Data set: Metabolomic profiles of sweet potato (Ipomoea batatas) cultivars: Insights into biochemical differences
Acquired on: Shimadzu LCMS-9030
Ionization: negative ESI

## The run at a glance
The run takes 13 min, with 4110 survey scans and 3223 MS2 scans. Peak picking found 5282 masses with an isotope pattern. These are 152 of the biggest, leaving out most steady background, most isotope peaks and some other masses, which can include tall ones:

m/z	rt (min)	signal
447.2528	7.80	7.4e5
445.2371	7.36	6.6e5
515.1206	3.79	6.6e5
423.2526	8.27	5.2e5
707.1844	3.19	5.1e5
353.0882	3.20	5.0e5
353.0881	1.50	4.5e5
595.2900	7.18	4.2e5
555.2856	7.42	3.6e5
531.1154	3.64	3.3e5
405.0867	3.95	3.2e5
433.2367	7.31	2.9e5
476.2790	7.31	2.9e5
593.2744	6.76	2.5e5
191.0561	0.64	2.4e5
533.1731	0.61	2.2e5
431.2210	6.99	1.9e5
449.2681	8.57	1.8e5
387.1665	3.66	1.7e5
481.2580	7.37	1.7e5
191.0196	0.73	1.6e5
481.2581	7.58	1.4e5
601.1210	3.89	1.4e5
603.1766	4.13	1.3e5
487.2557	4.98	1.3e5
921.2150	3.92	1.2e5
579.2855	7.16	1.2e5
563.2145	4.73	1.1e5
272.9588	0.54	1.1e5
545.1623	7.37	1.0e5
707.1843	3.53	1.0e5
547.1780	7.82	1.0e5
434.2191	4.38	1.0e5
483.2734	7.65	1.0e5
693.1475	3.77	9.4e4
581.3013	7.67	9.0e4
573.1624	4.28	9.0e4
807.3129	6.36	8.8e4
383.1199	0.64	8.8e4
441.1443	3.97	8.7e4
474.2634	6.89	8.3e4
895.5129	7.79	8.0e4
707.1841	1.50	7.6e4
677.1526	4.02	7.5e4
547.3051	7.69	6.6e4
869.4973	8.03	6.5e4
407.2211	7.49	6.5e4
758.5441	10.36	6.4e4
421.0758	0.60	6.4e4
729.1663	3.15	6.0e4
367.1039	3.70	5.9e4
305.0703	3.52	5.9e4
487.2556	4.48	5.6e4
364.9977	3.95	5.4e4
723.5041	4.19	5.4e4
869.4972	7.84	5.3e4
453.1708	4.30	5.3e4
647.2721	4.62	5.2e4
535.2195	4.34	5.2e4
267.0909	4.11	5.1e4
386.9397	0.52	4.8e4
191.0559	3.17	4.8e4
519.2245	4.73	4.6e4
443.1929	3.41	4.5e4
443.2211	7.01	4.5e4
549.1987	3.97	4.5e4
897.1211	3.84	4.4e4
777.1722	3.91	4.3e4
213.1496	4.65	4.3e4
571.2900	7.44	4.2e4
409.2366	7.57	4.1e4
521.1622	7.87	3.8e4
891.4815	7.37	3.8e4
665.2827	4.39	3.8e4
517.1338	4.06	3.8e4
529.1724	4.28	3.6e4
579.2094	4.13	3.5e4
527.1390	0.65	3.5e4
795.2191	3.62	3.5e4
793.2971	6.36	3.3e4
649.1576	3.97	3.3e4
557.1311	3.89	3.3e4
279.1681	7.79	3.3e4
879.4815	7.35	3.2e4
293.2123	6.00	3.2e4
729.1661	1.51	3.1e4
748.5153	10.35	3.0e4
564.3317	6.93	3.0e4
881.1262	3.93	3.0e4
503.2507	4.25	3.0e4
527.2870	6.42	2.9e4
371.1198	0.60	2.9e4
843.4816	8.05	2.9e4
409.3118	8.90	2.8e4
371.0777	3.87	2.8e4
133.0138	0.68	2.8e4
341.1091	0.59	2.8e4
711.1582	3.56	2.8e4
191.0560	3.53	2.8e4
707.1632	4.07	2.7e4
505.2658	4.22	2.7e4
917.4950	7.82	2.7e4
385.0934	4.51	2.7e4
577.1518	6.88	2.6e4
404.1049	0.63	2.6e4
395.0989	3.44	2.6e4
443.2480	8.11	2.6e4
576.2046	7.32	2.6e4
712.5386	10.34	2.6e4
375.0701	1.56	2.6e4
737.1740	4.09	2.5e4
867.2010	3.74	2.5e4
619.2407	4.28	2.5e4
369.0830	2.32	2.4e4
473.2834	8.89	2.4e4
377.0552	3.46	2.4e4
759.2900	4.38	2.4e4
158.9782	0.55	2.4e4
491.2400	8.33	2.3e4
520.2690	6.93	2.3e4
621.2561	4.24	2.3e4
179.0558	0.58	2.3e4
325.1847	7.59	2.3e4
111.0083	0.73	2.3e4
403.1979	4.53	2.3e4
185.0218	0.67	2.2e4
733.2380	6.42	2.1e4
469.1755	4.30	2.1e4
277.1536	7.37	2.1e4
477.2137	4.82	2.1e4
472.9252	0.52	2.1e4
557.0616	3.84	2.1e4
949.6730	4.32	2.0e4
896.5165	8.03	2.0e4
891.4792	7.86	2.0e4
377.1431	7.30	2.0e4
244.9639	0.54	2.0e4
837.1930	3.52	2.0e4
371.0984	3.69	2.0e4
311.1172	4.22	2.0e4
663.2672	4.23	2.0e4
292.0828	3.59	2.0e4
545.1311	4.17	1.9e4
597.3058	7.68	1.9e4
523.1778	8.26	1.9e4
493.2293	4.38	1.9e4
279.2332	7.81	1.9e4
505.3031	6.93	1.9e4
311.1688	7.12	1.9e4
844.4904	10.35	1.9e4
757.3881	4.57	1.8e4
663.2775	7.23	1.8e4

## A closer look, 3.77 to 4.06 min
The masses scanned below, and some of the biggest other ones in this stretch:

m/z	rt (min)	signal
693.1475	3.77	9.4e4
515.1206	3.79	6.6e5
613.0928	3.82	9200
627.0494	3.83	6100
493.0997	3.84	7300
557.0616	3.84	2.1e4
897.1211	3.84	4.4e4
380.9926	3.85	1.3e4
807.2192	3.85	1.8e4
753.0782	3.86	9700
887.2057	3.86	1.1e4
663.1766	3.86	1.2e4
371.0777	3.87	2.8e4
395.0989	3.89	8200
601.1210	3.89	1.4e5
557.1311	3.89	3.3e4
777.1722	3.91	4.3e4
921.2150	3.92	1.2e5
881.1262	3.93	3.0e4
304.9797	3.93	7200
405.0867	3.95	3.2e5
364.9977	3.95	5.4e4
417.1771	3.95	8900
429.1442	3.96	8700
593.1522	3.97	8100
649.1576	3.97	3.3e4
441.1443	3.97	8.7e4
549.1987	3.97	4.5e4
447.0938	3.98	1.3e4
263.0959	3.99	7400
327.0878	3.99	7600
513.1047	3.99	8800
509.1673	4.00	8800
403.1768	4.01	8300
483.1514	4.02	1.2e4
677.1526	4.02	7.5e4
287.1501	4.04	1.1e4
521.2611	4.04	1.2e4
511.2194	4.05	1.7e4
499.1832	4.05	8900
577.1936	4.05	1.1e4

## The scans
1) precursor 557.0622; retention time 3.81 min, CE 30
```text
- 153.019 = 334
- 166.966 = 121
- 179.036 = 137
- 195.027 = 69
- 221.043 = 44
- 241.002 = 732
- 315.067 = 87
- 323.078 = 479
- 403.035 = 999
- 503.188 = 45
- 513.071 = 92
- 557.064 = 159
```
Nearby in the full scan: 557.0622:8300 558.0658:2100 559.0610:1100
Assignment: Composition C22H21O15S-; not identified further.
Annotated peaks:
  557.064 C22H21O15S- (precursor)
  513.071 C21H21O13S- (loss of CO2)
  323.078 C15H15O8-
  241.002 C6H9O8S-
  221.043 C15H9S-
  195.027 C13H7S-
  166.966 C3H3O6S-
  153.019 C7H5O4-

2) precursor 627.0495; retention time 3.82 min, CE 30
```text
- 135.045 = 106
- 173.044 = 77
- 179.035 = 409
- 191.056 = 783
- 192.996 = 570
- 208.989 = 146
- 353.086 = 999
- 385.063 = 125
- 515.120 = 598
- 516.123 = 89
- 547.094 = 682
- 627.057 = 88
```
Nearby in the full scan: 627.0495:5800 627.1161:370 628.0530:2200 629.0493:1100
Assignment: C25H23O15S2-; most likely C25H24O15S2 as [M-H]-. No structure assigned.
Annotated peaks:
  515.120 C25H23O12-
  353.086 C16H17O9-
  192.996 C9H5O3S-
  179.035 C9H7O4-
  135.045 C8H7O2-

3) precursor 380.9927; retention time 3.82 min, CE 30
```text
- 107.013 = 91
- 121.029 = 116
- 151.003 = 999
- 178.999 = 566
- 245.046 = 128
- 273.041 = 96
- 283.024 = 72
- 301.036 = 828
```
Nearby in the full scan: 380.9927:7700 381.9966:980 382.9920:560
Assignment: [M-H]- of C15H10O10S; a weak lead is quercetin 3'-sulfate, O=c1c(O)c(-c2ccc(O)c(OS(=O)(=O)O)c2)oc2cc(O)cc(O)c12 or something close to it. Likely class: Flavonoids.
Annotated peaks:
  301.036 C15H9O7- (loss of SO3)
  273.041 C14H9O6-
  245.046 C13H9O5-
  121.029 C7H5O2-

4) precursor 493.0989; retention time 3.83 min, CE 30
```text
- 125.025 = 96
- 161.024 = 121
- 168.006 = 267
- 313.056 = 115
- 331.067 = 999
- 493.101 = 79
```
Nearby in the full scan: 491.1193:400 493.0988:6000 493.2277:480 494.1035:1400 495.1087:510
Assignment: C22H21O13-; most likely C22H22O13 as [M-H]-. No structure assigned.
Possible structures for C22H22O13 [M-H]- (probability):
  O=C(C=Cc1ccc(O)c(O)c1)OC1OC(CO)C(O)C(OC(=O)c2cc(O)c(O)c(O)c2)C1O, p=0.12
  O=C(C=Cc1ccc(O)c(O)c1)OC1C(O)C(O)OC(CO)C1OC(=O)c1cc(O)c(O)c(O)c1, p=0.07
  1-O-caffeoyl-(6-O-galloyl)-beta-d-glucopyranose, O=C(C=Cc1ccc(O)c(O)c1)OC1OC(COC(=O)c2cc(O)c(O)c(O)c2)C(O)C(O)C1O, p=0.04
  not listed, p=0.77
Annotated peaks:
  493.101 C22H21O13- (precursor)
  331.067 C13H15O10-
  313.056 C13H13O9-
  168.006 C7H4O5-•
  161.024 C9H5O3-
  125.025 C6H5O3-

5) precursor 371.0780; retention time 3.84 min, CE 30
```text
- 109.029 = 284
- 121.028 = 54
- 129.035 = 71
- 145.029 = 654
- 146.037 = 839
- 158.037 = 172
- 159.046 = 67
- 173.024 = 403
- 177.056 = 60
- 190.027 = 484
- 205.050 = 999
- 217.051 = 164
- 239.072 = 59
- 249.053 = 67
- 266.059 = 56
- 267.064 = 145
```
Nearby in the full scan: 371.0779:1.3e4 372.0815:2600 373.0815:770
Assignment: C19H15O8-; most likely C19H16O8 as [M-H]-. No structure assigned.
Possible structures for C19H16O8 [M-H]- (probability):
  COC(=O)C1OC(=O)C(=Cc2ccc(O)c(O)c2)C1c1ccc(O)c(O)c1, p=0.07
  COC(=O)C1C(=Cc2ccc(O)c(O)c2)C(=O)OC1c1ccc(O)c(O)c1 (in silico), p=0.07
  not listed, p=0.86
Annotated peaks:
  239.072 C15H11O3-
  217.051 C12H9O4-
  205.050 C11H9O4-
  190.027 C10H6O4-•
  177.056 C10H9O3-
  159.046 C10H7O2-
  158.037 C10H6O2-•
  146.037 C9H6O2-•
  145.029 C9H5O2-
  129.035 C9H5O-
  121.028 C7H5O2-
  109.029 C6H5O2-

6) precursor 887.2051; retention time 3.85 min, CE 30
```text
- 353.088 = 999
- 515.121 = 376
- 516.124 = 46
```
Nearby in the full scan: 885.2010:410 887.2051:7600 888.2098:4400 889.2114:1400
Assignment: Best ion formula, uncertain: C44H39O20-.
Annotated peaks:
  353.088 C16H17O9-

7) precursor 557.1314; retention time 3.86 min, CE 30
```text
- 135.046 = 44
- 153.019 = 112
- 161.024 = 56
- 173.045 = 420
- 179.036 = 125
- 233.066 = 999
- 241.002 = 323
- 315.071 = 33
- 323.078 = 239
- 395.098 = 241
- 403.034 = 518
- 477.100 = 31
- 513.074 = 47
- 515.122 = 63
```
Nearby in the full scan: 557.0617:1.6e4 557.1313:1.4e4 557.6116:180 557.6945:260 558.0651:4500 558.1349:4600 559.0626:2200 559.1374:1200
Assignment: Best ion formula, uncertain: C27H25O13-. Another ion of the same compound would help confirm this. The spectrum may be mixed.
Annotated peaks:
  395.098 C18H19O10-
  233.066 C9H13O7-
  179.036 C9H7O4-
  173.045 C7H9O5-
  161.024 C9H5O3-
  153.019 C7H5O4-
  135.046 C8H7O2-

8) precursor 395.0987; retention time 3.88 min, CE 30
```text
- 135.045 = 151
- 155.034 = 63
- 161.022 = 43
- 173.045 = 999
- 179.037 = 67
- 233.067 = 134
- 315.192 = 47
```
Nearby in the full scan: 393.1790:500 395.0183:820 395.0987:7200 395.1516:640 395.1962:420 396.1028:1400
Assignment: [M-H]- of C18H20O10; a weak lead is CC(=O)OC1C(O)CC(O)(C(=O)O)CC1OC(=O)C=Cc1ccc(O)c(O)c1 or something close to it.
Possible structures for C18H20O10 [M-H]- (probability):
  CC(=O)OC1C(O)CC(O)(C(=O)O)CC1OC(=O)C=Cc1ccc(O)c(O)c1, p=0.35
  CC(=O)OC1(C(=O)O)CC(O)C(OC(=O)C=Cc2ccc(O)c(O)c2)C(O)C1, p=0.06
  CC(=O)OC1CC(O)(C(=O)O)CC(O)C1OC(=O)C=Cc1ccc(O)c(O)c1 (in silico), p=0.05
  not listed, p=0.54
Annotated peaks:
  233.067 C9H13O7-
  173.045 C7H9O5-
  155.034 C7H7O4-
  135.045 C8H7O2-

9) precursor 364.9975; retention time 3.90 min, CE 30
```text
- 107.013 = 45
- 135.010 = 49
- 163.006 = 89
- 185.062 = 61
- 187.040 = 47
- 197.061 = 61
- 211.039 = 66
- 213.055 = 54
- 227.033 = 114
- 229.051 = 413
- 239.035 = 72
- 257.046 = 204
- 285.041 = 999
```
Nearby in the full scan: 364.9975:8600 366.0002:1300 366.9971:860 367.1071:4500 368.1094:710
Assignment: C15H9O9S-; most likely C15H10O9S as [M-H]-. No structure assigned. Likely class: Flavonoids.
Possible structures for C15H10O9S [M-H]- (probability):
  Kaempferol 3-O-sulfate, O=c1c(OS(=O)(=O)O)c(-c2ccc(O)cc2)oc2cc(O)cc(O)c12, p=0.18
  O=c1c(O)c(-c2ccc(O)cc2)oc2cc(O)cc(OS(=O)(=O)O)c12 (in silico), p=0.03
  not listed, p=0.79
Annotated peaks:
  285.041 C15H9O6- (loss of SO3)
  213.055 C13H9O3-
  211.039 C13H7O3-
  197.061 C13H9O2-
  187.040 C11H7O3-

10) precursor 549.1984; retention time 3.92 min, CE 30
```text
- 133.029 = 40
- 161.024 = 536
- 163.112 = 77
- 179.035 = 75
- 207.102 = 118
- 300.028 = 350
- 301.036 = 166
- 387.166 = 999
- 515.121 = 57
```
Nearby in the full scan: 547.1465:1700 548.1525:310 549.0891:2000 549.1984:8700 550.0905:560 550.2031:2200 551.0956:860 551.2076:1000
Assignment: Composition C27H33O12-; not identified further.
Annotated peaks:
  387.166 C18H27O9-
  300.028 C15H8O7-•
  207.102 C12H15O3-
  179.035 C9H7O4-
  163.112 C11H15O-
  161.024 C9H5O3-
  133.029 C8H5O2-

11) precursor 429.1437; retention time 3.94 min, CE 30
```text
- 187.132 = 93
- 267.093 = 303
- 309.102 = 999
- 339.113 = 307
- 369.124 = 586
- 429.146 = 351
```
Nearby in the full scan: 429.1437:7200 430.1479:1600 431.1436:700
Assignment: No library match. No confident formula.

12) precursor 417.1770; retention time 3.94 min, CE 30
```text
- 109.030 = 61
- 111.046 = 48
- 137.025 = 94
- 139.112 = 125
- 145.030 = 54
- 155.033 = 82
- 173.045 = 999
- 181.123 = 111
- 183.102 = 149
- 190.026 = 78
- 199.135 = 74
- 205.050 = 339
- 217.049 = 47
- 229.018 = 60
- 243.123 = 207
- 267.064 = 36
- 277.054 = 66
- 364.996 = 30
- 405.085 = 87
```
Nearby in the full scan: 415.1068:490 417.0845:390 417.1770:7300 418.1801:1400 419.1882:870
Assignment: Best ion formula, uncertain: C19H29O10-.
Annotated peaks:
  243.123 C12H19O5-
  205.050 C11H9O4-
  199.135 C11H19O3-
  183.102 C10H15O3-
  181.123 C11H17O2-
  173.045 C7H9O5-
  145.030 C9H5O2-
  139.112 C9H15O-
  137.025 C7H5O3-
  109.030 C6H5O2-

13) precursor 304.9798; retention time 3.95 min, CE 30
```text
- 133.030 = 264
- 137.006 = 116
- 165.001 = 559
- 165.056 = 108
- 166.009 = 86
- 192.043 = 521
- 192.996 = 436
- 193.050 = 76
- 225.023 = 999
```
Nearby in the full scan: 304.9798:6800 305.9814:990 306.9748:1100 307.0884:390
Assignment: C10H9O7S2-; most likely C10H10O7S2 as [M-H]-. No structure assigned.
Annotated peaks:
  225.023 C10H9O4S- (loss of SO3)
  193.050 C10H9O4-
  192.996 C9H5O3S-
  192.043 C10H8O4-•
  165.056 C9H9O3-
  165.001 C8H5O2S-
  137.006 C7H5OS-
  133.030 C8H5O2-

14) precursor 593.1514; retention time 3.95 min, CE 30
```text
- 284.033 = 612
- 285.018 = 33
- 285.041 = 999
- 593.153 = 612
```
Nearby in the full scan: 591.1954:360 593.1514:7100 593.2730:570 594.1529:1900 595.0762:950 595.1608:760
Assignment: Composition C27H29O15-; not identified further.
Annotated peaks:
  593.153 C27H29O15- (precursor)
  285.041 C15H9O6-
  284.033 C15H8O6-•

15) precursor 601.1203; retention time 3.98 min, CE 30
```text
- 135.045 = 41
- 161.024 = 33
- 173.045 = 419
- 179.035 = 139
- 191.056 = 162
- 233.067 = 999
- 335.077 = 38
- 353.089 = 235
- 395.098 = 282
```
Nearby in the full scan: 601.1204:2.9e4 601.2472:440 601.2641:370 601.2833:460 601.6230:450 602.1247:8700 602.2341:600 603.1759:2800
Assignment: C28H25O15-; most likely C28H26O15 as [M-H]-. No structure assigned. Likely class: Carboxylic acids and derivatives.
Possible structures for C28H26O15 [M-H]- (probability):
  O=C(O)CC(=O)OC1C(OC(=O)C=Cc2ccc(O)c(O)c2)CC(O)(C(=O)O)CC1OC(=O)C=Cc1ccc(O)c(O)c1, p=0.19
  O=C(O)CC(=O)OC1CC(O)(C(=O)O)CC(OC(=O)C=Cc2ccc(O)c(O)c2)C1OC(=O)C=Cc1ccc(O)c(O)c1, p=0.10
  O=C(O)CC(=O)OC1CC(OC(=O)C=Cc2ccc(O)c(O)c2)(C(=O)O)CC(OC(=O)C=Cc2ccc(O)c(O)c2)C1O, p=0.10
  O=C(O)CC(=O)OC1C(O)CC(OC(=O)C=Cc2ccc(O)c(O)c2)(C(=O)O)CC1OC(=O)C=Cc1ccc(O)c(O)c1, p=0.07
  COC(=O)C(=O)OC1(C(=O)O)CC(OC(=O)C=Cc2ccc(O)c(O)c2)C(O)C(OC(=O)C=Cc2ccc(O)c(O)c2)C1, p=0.06
  not listed, p=0.48
Annotated peaks:
  395.098 C18H19O10-
  233.067 C9H13O7-
  191.056 C7H11O6-
  179.035 C9H7O4-
  173.045 C7H9O5-
  135.045 C8H7O2-

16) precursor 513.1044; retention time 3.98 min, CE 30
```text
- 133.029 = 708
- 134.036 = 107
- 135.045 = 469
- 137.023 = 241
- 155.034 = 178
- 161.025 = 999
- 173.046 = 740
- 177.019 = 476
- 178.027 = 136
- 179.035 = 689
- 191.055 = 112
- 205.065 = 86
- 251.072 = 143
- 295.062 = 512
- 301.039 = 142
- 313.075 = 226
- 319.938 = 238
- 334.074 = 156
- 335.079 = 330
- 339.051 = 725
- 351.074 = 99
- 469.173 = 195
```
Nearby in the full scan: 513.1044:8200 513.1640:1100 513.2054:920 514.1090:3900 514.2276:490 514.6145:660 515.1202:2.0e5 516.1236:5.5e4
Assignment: C25H21O12-; most likely C25H22O12 as [M-H]-. No structure assigned.
Annotated peaks:
  339.051 C18H11O7-
  295.062 C17H11O5-
  251.072 C16H11O3-
  205.065 C15H9O-
  191.055 C7H11O6-
  179.035 C9H7O4-
  178.027 C9H6O4-•
  177.019 C9H5O4-
  173.046 C7H9O5-
  161.025 C9H5O3-
  155.034 C7H7O4-
  137.023 C7H5O3-
  135.045 C8H7O2-
  134.036 C8H6O2-•
  133.029 C8H5O2-

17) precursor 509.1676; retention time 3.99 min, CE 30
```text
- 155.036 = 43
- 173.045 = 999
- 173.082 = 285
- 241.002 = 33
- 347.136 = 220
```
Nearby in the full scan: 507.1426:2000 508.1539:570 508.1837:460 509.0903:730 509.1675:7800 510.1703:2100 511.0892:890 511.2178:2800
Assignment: C24H29O12-; most likely C24H30O12 as [M-H]-. No structure assigned.
Annotated peaks:
  173.082 C8H13O4-
  173.045 C7H9O5-
  155.036 C7H7O4-

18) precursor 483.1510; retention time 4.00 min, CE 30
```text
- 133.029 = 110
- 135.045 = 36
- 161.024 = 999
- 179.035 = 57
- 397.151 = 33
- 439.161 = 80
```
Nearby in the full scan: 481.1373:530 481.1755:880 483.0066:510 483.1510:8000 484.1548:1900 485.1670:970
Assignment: C22H27O12-; most likely C22H28O12 as [M-H]-. No structure assigned.
Annotated peaks:
  439.161 C21H27O10- (loss of CO2)
  179.035 C9H7O4-
  161.024 C9H5O3-
  133.029 C8H5O2-

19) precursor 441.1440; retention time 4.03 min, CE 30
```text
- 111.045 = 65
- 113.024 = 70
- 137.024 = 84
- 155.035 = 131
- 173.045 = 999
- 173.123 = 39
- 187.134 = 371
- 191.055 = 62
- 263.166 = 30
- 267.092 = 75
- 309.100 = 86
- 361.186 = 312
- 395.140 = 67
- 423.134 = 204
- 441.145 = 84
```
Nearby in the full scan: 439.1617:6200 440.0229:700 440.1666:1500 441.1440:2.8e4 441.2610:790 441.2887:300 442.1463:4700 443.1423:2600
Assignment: Composition C17H29O11S-; not identified further.
Annotated peaks:
  441.145 C17H29O11S- (precursor)
  361.186 C17H29O8- (loss of SO3)
  309.100 C12H21O7S-
  191.055 C7H11O6-
  187.134 C10H19O3-
  173.045 C7H9O5-
  155.035 C7H7O4-
  137.024 C7H5O3-
  113.024 C5H5O3-
  111.045 C6H7O2-

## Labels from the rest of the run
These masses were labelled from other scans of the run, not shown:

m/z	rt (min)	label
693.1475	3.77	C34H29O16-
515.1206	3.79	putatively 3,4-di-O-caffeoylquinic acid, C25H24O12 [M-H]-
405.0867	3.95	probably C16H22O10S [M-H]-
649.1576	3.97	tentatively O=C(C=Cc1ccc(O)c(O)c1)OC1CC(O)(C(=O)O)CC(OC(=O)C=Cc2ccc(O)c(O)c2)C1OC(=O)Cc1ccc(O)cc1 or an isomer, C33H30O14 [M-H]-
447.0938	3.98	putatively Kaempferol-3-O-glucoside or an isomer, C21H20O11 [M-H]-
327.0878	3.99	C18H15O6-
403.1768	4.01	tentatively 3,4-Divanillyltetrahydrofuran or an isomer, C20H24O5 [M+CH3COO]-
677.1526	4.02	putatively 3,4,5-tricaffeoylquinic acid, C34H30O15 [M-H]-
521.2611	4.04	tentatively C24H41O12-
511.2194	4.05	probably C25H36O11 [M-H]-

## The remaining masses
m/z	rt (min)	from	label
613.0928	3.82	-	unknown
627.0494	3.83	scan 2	probably C25H24O15S2 [M-H]-
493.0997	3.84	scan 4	probably C22H22O13 [M-H]-
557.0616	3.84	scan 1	C22H21O15S-
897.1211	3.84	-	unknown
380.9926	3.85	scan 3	tentatively quercetin 3'-sulfate or an isomer, C15H10O10S [M-H]-
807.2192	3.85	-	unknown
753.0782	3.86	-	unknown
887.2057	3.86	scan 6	tentatively C44H39O20-
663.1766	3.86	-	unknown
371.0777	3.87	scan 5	probably C19H16O8 [M-H]-
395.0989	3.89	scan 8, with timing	tentatively CC(=O)OC1C(O)CC(O)(C(=O)O)CC1OC(=O)C=Cc1ccc(O)c(O)c1 or an isomer, C18H20O10 [M-H]-, though it may just be an in-source fragment of the molecule that gives 601.1210 (C28H26O15)
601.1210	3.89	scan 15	probably C28H26O15 [M-H]-
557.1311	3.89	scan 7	tentatively C27H25O13- (the spectrum may be mixed)
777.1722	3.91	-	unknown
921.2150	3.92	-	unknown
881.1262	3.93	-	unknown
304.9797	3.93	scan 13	probably C10H10O7S2 [M-H]-
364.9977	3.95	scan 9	probably C15H10O9S [M-H]-
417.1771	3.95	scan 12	tentatively C19H29O10-
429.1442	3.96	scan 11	unknown
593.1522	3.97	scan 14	C27H29O15-
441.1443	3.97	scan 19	C17H29O11S-
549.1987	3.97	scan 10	C27H33O12-
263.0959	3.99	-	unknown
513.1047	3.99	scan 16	probably C25H22O12 [M-H]-
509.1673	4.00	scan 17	probably C24H30O12 [M-H]-
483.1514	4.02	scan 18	probably C22H28O12 [M-H]-
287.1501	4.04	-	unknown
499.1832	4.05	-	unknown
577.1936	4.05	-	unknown